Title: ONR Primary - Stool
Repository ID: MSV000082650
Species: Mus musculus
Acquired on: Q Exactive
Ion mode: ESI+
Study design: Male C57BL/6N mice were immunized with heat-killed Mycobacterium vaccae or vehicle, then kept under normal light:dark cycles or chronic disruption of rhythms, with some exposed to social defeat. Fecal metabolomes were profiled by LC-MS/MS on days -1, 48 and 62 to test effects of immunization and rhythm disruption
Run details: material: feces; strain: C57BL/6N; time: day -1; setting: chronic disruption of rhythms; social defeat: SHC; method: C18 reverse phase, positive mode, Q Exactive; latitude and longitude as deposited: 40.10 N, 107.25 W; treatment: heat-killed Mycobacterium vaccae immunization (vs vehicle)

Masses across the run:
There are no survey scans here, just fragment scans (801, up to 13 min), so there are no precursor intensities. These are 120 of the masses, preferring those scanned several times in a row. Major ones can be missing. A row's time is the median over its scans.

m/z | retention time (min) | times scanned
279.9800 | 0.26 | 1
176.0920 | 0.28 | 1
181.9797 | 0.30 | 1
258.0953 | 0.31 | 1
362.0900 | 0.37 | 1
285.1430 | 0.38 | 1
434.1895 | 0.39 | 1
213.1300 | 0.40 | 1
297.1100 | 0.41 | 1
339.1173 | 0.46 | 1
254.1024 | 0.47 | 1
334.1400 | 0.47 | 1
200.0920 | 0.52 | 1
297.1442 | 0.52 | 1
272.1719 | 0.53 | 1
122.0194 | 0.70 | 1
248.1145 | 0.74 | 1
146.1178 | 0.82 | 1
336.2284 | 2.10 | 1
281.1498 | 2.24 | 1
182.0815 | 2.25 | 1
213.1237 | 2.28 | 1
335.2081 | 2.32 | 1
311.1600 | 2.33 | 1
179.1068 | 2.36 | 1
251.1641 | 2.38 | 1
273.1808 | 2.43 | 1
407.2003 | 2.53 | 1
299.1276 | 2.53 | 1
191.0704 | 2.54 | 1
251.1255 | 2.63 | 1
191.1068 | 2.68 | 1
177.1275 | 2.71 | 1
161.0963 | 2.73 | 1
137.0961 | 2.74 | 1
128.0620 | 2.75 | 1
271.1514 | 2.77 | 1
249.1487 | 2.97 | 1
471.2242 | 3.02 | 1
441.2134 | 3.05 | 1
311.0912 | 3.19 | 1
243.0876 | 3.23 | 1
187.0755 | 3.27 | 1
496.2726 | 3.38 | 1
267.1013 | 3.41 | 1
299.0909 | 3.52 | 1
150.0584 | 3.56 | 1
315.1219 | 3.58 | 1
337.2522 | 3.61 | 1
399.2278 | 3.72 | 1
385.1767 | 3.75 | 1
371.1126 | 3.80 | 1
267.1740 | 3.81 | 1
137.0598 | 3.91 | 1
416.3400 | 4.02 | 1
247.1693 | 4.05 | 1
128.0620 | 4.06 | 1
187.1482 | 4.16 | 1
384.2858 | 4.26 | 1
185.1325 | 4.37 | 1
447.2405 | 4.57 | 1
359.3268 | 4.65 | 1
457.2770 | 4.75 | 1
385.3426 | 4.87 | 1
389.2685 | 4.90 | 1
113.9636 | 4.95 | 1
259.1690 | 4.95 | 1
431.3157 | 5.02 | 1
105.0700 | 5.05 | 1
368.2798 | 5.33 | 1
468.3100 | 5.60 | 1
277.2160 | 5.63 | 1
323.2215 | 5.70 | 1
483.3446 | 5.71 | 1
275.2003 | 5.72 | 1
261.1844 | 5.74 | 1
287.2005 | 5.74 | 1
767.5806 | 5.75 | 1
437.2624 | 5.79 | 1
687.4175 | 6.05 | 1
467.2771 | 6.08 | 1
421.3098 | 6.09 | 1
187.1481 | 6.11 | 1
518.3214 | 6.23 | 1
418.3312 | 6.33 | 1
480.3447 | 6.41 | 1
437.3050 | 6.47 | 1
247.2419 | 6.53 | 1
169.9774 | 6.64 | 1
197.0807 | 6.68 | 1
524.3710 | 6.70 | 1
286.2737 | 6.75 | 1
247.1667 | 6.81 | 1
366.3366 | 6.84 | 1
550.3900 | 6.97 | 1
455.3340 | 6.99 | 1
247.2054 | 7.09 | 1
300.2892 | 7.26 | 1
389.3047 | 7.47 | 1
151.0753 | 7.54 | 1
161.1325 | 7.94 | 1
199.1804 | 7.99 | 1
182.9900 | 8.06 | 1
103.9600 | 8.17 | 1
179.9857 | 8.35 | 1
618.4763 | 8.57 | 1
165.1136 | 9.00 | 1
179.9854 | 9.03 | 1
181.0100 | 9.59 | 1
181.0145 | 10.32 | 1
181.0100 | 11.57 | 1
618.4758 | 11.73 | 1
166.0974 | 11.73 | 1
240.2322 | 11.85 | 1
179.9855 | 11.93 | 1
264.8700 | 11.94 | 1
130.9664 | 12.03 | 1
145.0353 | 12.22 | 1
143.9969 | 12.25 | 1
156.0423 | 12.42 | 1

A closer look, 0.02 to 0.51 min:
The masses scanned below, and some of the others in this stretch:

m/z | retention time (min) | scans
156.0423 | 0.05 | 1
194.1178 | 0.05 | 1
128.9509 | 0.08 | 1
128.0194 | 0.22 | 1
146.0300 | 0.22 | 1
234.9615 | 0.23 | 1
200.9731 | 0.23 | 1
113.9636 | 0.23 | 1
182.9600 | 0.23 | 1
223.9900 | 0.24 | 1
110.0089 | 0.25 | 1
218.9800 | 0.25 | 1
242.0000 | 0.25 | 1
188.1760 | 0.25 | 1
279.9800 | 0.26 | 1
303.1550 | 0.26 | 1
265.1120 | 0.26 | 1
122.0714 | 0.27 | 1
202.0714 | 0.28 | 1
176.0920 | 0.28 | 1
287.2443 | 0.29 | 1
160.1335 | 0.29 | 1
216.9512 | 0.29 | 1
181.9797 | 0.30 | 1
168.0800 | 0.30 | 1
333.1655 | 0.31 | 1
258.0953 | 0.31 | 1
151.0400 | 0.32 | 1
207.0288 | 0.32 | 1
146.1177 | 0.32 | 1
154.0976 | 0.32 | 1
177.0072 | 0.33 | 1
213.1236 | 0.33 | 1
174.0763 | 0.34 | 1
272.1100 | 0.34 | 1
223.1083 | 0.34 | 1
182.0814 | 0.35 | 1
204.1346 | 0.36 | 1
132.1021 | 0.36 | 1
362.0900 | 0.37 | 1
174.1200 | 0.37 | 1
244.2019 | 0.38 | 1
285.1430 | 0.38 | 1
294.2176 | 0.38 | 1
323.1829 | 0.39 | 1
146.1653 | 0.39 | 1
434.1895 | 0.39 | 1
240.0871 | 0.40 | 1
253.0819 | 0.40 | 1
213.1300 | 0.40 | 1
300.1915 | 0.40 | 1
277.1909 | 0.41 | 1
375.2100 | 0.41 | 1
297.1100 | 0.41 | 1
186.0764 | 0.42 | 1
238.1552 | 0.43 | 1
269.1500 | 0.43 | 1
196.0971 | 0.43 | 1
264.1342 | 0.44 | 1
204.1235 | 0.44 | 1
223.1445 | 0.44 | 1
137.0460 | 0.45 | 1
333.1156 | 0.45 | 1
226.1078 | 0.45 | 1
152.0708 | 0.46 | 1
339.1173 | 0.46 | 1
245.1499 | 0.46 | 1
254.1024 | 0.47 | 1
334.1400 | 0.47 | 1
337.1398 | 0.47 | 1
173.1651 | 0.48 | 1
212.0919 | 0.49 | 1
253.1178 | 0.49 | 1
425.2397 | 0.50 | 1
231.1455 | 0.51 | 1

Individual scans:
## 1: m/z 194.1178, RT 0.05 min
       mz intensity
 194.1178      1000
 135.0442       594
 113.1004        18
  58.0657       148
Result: Likely formula C11H15NO2 ([M+H]+, ion C11H16NO2+). (p = 0.92).
Possible structures for C11H15NO2 [M+H]+ (probability): 0.11 1,3-Benzodioxolylbutanamine, CCC(N)Cc1ccc2c(c1)OCO2; 0.06 CNC(C)Cc1cccc(C(=O)O)c1 (in silico); 0.05 3-[[ethyl(methyl)amino]methyl]benzoic acid, CCN(C)Cc1cccc(C(=O)O)c1; 0.78 none of these
Peak formulas, by exact mass: 194.1178 C11H16NO2+ (precursor); 135.0442 C8H7O2+; 58.0657 C3H8N+

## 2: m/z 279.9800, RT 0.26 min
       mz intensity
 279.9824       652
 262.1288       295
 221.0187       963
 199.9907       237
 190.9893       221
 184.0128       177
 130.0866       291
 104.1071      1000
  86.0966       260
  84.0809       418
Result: Formula: undetermined. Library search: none.

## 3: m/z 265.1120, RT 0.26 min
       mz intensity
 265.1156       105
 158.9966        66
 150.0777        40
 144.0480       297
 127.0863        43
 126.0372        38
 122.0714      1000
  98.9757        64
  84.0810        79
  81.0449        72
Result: The ion is C12H17N4OS+. (p = 1.00). Class: Diazines.
Peak formulas, by exact mass: 144.0480 C6H10NOS+; 127.0863 C6H11N2O+; 122.0714 C6H8N3+; 84.0810 C5H10N+; 81.0449 C4H5N2+

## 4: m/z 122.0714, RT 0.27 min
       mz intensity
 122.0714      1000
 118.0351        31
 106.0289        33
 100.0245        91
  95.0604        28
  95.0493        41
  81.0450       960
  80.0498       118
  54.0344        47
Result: The ion is C6H8N3+. (p = 1.00).
Peak formulas, by exact mass: 122.0714 C6H8N3+ (precursor); 81.0450 C4H5N2+; 80.0498 C5H6N+; 54.0344 C3H4N+

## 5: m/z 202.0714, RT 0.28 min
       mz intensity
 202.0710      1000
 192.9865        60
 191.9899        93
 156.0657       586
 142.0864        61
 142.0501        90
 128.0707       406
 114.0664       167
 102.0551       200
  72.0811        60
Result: The ion is C8H12NO5+. (p = 0.98). Class: Carboxylic acids and derivatives.
Peak formulas, by exact mass: 202.0710 C8H12NO5+ (precursor); 156.0657 C7H10NO3+; 142.0501 C6H8NO3+; 128.0707 C6H10NO2+; 102.0551 C4H8NO2+; 72.0811 C4H10N+

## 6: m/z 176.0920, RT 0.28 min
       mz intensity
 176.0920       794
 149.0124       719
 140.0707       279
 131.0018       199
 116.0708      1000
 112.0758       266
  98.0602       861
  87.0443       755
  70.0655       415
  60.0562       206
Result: Likely formula C7H13NO4 ([M+H]+, ion C7H14NO4+). (p = 0.99). Class: Carboxylic acids and derivatives.
Possible structures for C7H13NO4 [M+H]+ (probability): 0.41 Spermidic acid, O=C(O)CCCNCCC(=O)O; 0.03 CC(CC(=O)O)NC(C)C(=O)O; 0.56 none of these
Peak formulas, by exact mass: 176.0920 C7H14NO4+ (precursor); 140.0707 C7H10NO2+; 116.0708 C5H10NO2+; 112.0758 C6H10NO+; 98.0602 C5H8NO+; 87.0443 C4H7O2+; 70.0655 C4H8N+

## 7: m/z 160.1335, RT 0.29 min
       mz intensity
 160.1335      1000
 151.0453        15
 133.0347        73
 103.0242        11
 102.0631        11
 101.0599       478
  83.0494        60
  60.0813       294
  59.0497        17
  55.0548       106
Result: The ion is C8H18NO2+. (p = 1.00).
Peak formulas, by exact mass: 160.1335 C8H18NO2+ (precursor); 101.0599 C5H9O2+; 83.0494 C5H7O+; 60.0813 C3H10N+; 55.0548 C4H7+

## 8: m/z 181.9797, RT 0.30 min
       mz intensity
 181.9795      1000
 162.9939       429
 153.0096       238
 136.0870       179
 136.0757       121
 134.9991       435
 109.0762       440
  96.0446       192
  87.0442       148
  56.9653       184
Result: Formula: undetermined. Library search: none.

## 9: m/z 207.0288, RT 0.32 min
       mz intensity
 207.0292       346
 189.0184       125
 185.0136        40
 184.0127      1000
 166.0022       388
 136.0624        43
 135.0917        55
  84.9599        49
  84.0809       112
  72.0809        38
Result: Reads as metal adduct ion. (p = 0.69)

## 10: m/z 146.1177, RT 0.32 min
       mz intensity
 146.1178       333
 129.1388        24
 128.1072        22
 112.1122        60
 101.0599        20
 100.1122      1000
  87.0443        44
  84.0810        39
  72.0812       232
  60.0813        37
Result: The ion is C7H16NO2+. (p = 1.00). Class: Carboxylic acids and derivatives.
Peak formulas, by exact mass: 146.1178 C7H16NO2+ (precursor); 100.1122 C6H14N+; 87.0443 C4H7O2+; 72.0812 C4H10N+

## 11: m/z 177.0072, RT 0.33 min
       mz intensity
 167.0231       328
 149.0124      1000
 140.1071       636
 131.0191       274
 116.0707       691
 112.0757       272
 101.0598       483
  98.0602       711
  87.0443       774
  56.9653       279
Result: Likely calcium adduct ion: CaC4H9O5+. This scan alone may not settle the call. (p = 0.81)

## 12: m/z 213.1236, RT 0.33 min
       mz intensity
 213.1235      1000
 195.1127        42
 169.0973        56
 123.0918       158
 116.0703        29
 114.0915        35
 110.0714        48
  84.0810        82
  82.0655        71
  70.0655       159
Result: The ion is C10H17N2O3+. (p = 0.92).
Peak formulas, by exact mass: 213.1235 C10H17N2O3+ (precursor); 195.1127 C10H15N2O2+; 169.0973 C8H13N2O2+; 123.0918 C7H11N2+; 116.0703 C5H10NO2+; 114.0915 C6H12NO+; 84.0810 C5H10N+; 82.0655 C5H8N+; 70.0655 C4H8N+

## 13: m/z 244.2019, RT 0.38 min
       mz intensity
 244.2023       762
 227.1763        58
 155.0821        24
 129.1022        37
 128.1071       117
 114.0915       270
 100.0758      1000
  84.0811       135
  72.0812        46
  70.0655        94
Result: Likely formula C12H25N3O2 ([M+H]+, ion C12H26N3O2+). (p = 0.98). Class: Carboxylic acids and derivatives.
Possible structures for C12H25N3O2 [M+H]+ (probability): 0.17 CCC(=O)NCCCCNCCCNC(C)=O (in silico); 0.04 CCC(=O)NCCCNCCCCNC(C)=O (in silico); 0.79 none of these
Peak formulas, by exact mass: 244.2023 C12H26N3O2+ (precursor); 227.1763 C12H23N2O2+; 128.1071 C7H14NO+; 114.0915 C6H12NO+; 100.0758 C5H10NO+; 84.0811 C5H10N+; 72.0812 C4H10N+; 70.0655 C4H8N+

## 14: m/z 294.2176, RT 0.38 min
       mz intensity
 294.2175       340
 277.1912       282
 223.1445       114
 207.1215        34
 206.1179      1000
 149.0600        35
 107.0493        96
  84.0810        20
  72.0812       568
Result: Level 3: related to the [M+H]+ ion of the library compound, NCCCCNCCCNC(=O)C=Cc1ccccc1, with +H2O (+18.0106 Da). That gives C16H28N3O2+. Probably water added: a hydrated form, or a less dehydrated ion of the same compound; the site is not known. Treat the relationship as a lead only.
Peak formulas, by exact mass: 294.2175 C16H28N3O2+ (precursor); 277.1912 C16H25N2O2+; 223.1445 C12H19N2O2+; 206.1179 C12H16NO2+; 149.0600 C9H9O2+; 72.0812 C4H10N+

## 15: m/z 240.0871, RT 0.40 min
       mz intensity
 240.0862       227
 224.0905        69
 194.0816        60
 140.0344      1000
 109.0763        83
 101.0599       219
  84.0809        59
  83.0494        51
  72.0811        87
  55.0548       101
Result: Likely formula C11H13NO5 ([M+H]+, ion C11H14NO5+). (p = 0.97). Class: Pyridines and derivatives.
Peak formulas, by exact mass: 240.0862 C11H14NO5+ (precursor); 194.0816 C10H12NO3+; 140.0344 C6H6NO3+; 101.0599 C5H9O2+; 84.0809 C5H10N+; 83.0494 C5H7O+; 72.0811 C4H10N+; 55.0548 C4H7+

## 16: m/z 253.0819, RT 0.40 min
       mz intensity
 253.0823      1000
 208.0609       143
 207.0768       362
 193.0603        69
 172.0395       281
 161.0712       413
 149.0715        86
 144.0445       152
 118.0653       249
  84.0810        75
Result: Likely formula C11H12N2O5 ([M+H]+, ion C11H13N2O5+). (p = 0.84).
Possible structures for C11H12N2O5 [M+H]+ (probability): 0.10 2-[(2-aminobenzoyl)amino]butanedioic acid, Nc1ccccc1C(=O)NC(CC(=O)O)C(=O)O; 0.90 none of these
Peak formulas, by exact mass: 253.0823 C11H13N2O5+ (precursor); 208.0609 C10H10NO4+; 207.0768 C10H11N2O3+; 193.0603 C9H9N2O3+; 172.0395 C10H6NO2+; 161.0712 C9H9N2O+; 149.0715 C8H9N2O+; 144.0445 C9H6NO+; 118.0653 C8H8N+; 84.0810 C5H10N+

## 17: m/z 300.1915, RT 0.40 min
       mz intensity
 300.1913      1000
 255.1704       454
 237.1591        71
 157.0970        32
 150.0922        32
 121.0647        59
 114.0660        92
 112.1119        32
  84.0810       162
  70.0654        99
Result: Best ion formula, uncertain: C14H26N3O4+. This scan alone may not settle the call. (p = 0.72).
Peak formulas, by exact mass: 300.1913 C14H26N3O4+ (precursor); 255.1704 C13H23N2O3+; 237.1591 C13H21N2O2+; 157.0970 C7H13N2O2+; 150.0922 C9H12NO+; 121.0647 C8H9O+; 114.0660 C4H8N3O+; 112.1119 C7H14N+; 84.0810 C5H10N+; 70.0654 C4H8N+

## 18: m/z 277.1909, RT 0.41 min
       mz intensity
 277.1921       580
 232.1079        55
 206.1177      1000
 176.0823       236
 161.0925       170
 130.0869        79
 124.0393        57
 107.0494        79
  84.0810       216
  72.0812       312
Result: Best ion formula, uncertain: C16H25N2O2+. (p = 0.66).
Possible structures for C16H24N2O2 [M+H]+ (probability): 0.14 O=C(CCc1ccc(O)cc1)NCCCN1CCCC1 (in silico); 0.86 none of these
Peak formulas, by exact mass: 277.1921 C16H25N2O2+ (precursor); 206.1177 C12H16NO2+; 130.0869 C6H12NO2+; 124.0393 C6H6NO2+; 107.0494 C7H7O+; 84.0810 C5H10N+; 72.0812 C4H10N+

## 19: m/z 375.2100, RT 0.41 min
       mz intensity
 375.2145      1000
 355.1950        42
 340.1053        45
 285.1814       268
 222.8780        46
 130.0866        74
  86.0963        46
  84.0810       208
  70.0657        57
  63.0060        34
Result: Fragments with one fitting formula: 130.0866 C6H12NO2+, 86.0963 C5H12N+, 84.0810 C5H10N+, 70.0657 C4H8N+. Formula: undetermined. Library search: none.

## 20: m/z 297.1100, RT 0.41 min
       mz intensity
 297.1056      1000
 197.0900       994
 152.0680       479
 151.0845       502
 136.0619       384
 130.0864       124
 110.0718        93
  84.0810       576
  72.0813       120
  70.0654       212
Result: Fragments with one fitting formula: 136.0619 C5H6N5+, 130.0864 C6H12NO2+, 84.0810 C5H10N+, 72.0813 C4H10N+, 70.0654 C4H8N+. Formula: undetermined. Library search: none.

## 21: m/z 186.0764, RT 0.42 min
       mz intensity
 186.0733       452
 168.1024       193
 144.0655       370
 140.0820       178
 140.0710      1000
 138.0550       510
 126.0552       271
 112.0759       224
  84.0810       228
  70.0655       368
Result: The ion is C8H12NO4+. (p = 1.00).
Possible structures (probability): 0.28 N-acetylglucosamine, CC(=O)NC1C(O)OC(CO)C(O)C1O as [M+H-2H2O]+; 0.07 CC(=O)NC1=CC(O)C(CO)OC1O as [M+H-H2O]+; 0.06 CC(=O)NC1C2OCC(O2)C(O)C1O as [M+H-H2O]+; 0.05 N-Acetyl-D-Mannosamine, CC(=O)NC(C=O)C(O)C(O)C(O)CO as [M+H-2H2O]+; 0.03 CC(=O)NC1C(O)OC2COC1C2O as [M+H-H2O]+; 0.51 none of these
Peak formulas, by exact mass: 144.0655 C6H10NO3+; 140.0710 C7H10NO2+; 138.0550 C7H8NO2+; 126.0552 C6H8NO2+; 112.0759 C6H10NO+; 84.0810 C5H10N+; 70.0655 C4H8N+

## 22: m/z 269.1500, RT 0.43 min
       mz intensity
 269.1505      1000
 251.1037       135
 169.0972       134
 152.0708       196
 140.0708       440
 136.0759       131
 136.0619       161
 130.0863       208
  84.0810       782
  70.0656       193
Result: Best ion formula, uncertain: C13H21N2O4+. Another ion of the same compound would help confirm this. (p = 0.60).
Peak formulas, by exact mass: 269.1505 C13H21N2O4+ (precursor); 169.0972 C8H13N2O2+; 152.0708 C8H10NO2+; 140.0708 C7H10NO2+; 136.0759 C8H10NO+; 130.0863 C6H12NO2+; 84.0810 C5H10N+; 70.0656 C4H8N+

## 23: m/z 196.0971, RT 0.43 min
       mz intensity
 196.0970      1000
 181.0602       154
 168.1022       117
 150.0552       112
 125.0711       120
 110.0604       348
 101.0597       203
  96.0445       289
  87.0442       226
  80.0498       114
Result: The ion is C10H14NO3+. (p = 0.99).
Peak formulas, by exact mass: 196.0970 C10H14NO3+ (precursor); 168.1022 C9H14NO2+; 150.0552 C8H8NO2+; 110.0604 C6H8NO+; 101.0597 C5H9O2+; 96.0445 C5H6NO+; 87.0442 C4H7O2+; 80.0498 C5H6N+

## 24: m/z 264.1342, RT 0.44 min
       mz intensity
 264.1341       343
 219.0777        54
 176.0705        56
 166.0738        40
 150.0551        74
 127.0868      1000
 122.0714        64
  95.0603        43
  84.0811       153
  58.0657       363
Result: Best ion formula, uncertain: C13H18N3O3+. Another ion of the same compound would help confirm this. (p = 0.78).
Peak formulas, by exact mass: 264.1341 C13H18N3O3+ (precursor); 176.0705 C10H10NO2+; 150.0551 C8H8NO2+; 127.0868 C6H11N2O+; 122.0714 C6H8N3+; 95.0603 C5H7N2+; 84.0811 C5H10N+; 58.0657 C3H8N+

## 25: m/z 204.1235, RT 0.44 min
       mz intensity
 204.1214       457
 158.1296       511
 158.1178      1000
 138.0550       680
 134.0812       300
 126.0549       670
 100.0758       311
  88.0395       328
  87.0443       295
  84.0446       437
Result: The ion is C9H18NO4+. (p = 0.99). Class: Carboxylic acids and derivatives.
Peak formulas, by exact mass: 204.1214 C9H18NO4+ (precursor); 158.1178 C8H16NO2+; 138.0550 C7H8NO2+; 134.0812 C5H12NO3+; 126.0549 C6H8NO2+; 100.0758 C5H10NO+; 88.0395 C3H6NO2+; 87.0443 C4H7O2+; 84.0446 C4H6NO+

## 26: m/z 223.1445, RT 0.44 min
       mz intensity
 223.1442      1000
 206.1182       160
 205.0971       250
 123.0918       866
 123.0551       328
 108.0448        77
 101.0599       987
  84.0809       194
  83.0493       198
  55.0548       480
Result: Best ion formula, uncertain: C12H19N2O2+. This scan alone may not settle the call. (p = 0.78).
Peak formulas, by exact mass: 223.1442 C12H19N2O2+ (precursor); 206.1182 C12H16NO2+; 123.0918 C7H11N2+; 123.0551 C6H7N2O+; 108.0448 C6H6NO+; 101.0599 C5H9O2+; 84.0809 C5H10N+; 83.0493 C5H7O+; 55.0548 C4H7+

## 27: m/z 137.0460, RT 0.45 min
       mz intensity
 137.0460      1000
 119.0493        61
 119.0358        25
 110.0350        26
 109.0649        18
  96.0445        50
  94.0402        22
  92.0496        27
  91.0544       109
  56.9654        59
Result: The ion is C5H5N4O+.

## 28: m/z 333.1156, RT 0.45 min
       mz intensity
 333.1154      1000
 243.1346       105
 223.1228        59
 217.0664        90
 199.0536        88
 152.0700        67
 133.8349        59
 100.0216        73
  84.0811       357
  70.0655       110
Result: Fragments with one fitting formula: 84.0811 C5H10N+, 70.0655 C4H8N+. Formula: undetermined. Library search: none.

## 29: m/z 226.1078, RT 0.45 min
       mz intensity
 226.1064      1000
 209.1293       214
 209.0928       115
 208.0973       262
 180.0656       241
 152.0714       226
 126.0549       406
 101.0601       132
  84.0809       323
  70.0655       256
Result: The ion is C11H16NO4+. (p = 0.92).
Peak formulas, by exact mass: 226.1064 C11H16NO4+ (precursor); 208.0973 C11H14NO3+; 180.0656 C9H10NO3+; 152.0714 C8H10NO2+; 126.0549 C6H8NO2+; 101.0601 C5H9O2+; 84.0809 C5H10N+; 70.0655 C4H8N+

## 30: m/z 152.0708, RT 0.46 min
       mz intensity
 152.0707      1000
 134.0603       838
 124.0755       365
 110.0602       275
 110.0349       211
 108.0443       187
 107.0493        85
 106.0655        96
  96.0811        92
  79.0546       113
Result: The ion is C8H10NO2+. (p = 0.99).
Peak formulas, by exact mass: 152.0707 C8H10NO2+ (precursor); 134.0603 C8H8NO+; 124.0755 C7H10NO+; 110.0602 C6H8NO+; 108.0443 C6H6NO+; 107.0493 C7H7O+; 106.0655 C7H8N+; 96.0811 C6H10N+; 79.0546 C6H7+

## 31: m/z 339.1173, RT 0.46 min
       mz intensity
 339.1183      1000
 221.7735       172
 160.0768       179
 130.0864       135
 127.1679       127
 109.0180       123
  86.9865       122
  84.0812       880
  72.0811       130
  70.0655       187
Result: Fragments with one fitting formula: 130.0864 C6H12NO2+, 84.0812 C5H10N+, 72.0811 C4H10N+, 70.0655 C4H8N+. Formula: undetermined. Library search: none.

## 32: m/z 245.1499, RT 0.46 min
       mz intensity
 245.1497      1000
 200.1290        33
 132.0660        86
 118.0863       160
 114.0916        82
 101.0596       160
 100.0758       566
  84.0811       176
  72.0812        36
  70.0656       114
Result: The ion is C11H21N2O4+. (p = 1.00). Class: Carboxylic acids and derivatives.
Peak formulas, by exact mass: 245.1497 C11H21N2O4+ (precursor); 200.1290 C10H18NO3+; 132.0660 C5H10NO3+; 118.0863 C5H12NO2+; 114.0916 C6H12NO+; 101.0596 C5H9O2+; 100.0758 C5H10NO+; 84.0811 C5H10N+; 72.0812 C4H10N+; 70.0656 C4H8N+

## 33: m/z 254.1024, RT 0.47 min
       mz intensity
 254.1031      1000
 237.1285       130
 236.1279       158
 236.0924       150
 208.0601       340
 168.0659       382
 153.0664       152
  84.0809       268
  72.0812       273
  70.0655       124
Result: Best ion formula, uncertain: C12H16NO5+. (p = 0.78).
Peak formulas, by exact mass: 254.1031 C12H16NO5+ (precursor); 236.0924 C12H14NO4+; 208.0601 C10H10NO4+; 168.0659 C8H10NO3+; 84.0809 C5H10N+; 72.0812 C4H10N+; 70.0655 C4H8N+

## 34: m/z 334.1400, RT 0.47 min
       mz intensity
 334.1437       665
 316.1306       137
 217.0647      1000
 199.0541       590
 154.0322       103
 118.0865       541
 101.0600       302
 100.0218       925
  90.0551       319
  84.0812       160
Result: Neutral losses: H2O to 316.1306. Fragments with one fitting formula: 118.0865 C5H12NO2+, 101.0600 C5H9O2+, 90.0551 C3H8NO2+, 84.0812 C5H10N+. Formula: undetermined. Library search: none.

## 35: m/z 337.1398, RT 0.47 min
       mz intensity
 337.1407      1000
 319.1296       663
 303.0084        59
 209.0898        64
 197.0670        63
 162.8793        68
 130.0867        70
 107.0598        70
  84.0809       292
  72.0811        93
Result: Neutral losses: H2O to 319.1296. Candidate ion formulas, none certain: C16H21N2O6+ 0.82. The first would be C16H20N2O6 as [M+H]+. Under C16H21N2O6+: peaks explained: 319.1296 C16H19N2O5+, 130.0867 C6H12NO2+, 107.0598 C6H7N2+, 84.0809 C5H10N+, 72.0811 C4H10N+. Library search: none.

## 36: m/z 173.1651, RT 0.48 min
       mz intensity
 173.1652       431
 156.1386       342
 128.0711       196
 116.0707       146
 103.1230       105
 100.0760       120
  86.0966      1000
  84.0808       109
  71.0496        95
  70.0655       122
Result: Likely formula C9H20N2O ([M+H]+, ion C9H21N2O+). (p = 0.98). Class: Carboximidic acids and derivatives.
Peak formulas, by exact mass: 173.1652 C9H21N2O+ (precursor); 156.1386 C9H18NO+; 103.1230 C5H15N2+; 100.0760 C5H10NO+; 86.0966 C5H12N+; 84.0808 C5H10N+; 71.0496 C4H7O+; 70.0655 C4H8N+

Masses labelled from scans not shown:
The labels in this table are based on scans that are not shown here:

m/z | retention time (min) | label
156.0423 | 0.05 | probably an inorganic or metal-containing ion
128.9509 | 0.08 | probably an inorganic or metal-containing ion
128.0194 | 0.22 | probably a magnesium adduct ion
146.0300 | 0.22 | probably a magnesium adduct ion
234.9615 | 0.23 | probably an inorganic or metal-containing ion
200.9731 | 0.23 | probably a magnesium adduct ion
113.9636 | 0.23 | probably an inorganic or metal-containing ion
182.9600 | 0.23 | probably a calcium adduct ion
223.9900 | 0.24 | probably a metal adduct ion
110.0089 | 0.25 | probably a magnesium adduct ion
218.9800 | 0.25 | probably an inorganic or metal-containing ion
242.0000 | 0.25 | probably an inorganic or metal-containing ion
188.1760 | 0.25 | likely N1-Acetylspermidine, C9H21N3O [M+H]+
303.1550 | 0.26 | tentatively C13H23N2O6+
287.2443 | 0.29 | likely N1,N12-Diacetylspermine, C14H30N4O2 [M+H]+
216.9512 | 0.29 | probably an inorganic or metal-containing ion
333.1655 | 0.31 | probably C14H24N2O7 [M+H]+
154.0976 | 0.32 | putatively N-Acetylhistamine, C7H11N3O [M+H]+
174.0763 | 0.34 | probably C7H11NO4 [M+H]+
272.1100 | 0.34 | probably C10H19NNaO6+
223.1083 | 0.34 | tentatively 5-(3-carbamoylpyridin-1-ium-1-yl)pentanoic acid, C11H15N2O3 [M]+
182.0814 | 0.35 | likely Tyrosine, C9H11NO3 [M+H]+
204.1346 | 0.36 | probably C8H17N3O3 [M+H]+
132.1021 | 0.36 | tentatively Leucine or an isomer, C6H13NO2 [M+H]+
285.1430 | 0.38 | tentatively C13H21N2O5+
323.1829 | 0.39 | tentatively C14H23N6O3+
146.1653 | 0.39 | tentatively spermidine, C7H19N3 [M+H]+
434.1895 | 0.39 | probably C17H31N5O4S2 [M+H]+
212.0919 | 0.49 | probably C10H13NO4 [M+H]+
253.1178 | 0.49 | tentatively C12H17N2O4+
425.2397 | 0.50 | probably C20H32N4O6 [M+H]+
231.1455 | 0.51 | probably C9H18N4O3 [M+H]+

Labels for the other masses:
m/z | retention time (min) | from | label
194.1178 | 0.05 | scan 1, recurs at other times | probably C11H15NO2 [M+H]+ (perhaps background, or a peak's tail)
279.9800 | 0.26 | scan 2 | no label
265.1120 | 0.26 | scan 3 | C12H17N4OS+
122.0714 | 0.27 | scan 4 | C6H8N3+
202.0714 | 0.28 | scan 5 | C8H12NO5+
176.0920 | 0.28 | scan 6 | probably C7H13NO4 [M+H]+
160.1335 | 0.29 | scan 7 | C8H18NO2+
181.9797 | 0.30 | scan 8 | no label
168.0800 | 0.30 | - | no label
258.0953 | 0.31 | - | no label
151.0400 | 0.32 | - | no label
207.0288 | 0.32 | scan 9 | probably a metal adduct ion
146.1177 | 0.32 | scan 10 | C7H16NO2+
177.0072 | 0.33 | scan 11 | probably a calcium adduct ion
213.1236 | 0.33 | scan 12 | C10H17N2O3+
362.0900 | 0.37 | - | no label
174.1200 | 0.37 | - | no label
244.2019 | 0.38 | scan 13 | probably C12H25N3O2 [M+H]+
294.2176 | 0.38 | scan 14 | C16H28N3O2+
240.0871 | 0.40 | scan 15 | probably C11H13NO5 [M+H]+
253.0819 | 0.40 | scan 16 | probably C11H12N2O5 [M+H]+
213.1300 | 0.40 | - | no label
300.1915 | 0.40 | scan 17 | tentatively C14H26N3O4+
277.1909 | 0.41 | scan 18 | tentatively C16H25N2O2+
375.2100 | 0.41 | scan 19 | no label
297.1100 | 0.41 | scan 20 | no label
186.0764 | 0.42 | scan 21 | C8H12NO4+
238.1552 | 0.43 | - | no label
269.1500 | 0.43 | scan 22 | tentatively C13H21N2O4+
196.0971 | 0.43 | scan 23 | C10H14NO3+
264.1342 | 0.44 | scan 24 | tentatively C13H18N3O3+
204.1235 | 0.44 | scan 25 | C9H18NO4+
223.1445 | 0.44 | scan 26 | tentatively C12H19N2O2+
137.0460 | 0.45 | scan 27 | probably C5H5N4O+
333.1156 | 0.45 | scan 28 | no label
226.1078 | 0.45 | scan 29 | C11H16NO4+
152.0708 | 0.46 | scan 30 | C8H10NO2+
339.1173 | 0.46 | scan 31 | no label
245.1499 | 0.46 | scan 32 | C11H21N2O4+
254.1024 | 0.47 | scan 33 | tentatively C12H16NO5+
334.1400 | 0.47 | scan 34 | no label
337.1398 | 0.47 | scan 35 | no label
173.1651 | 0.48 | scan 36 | probably C9H20N2O [M+H]+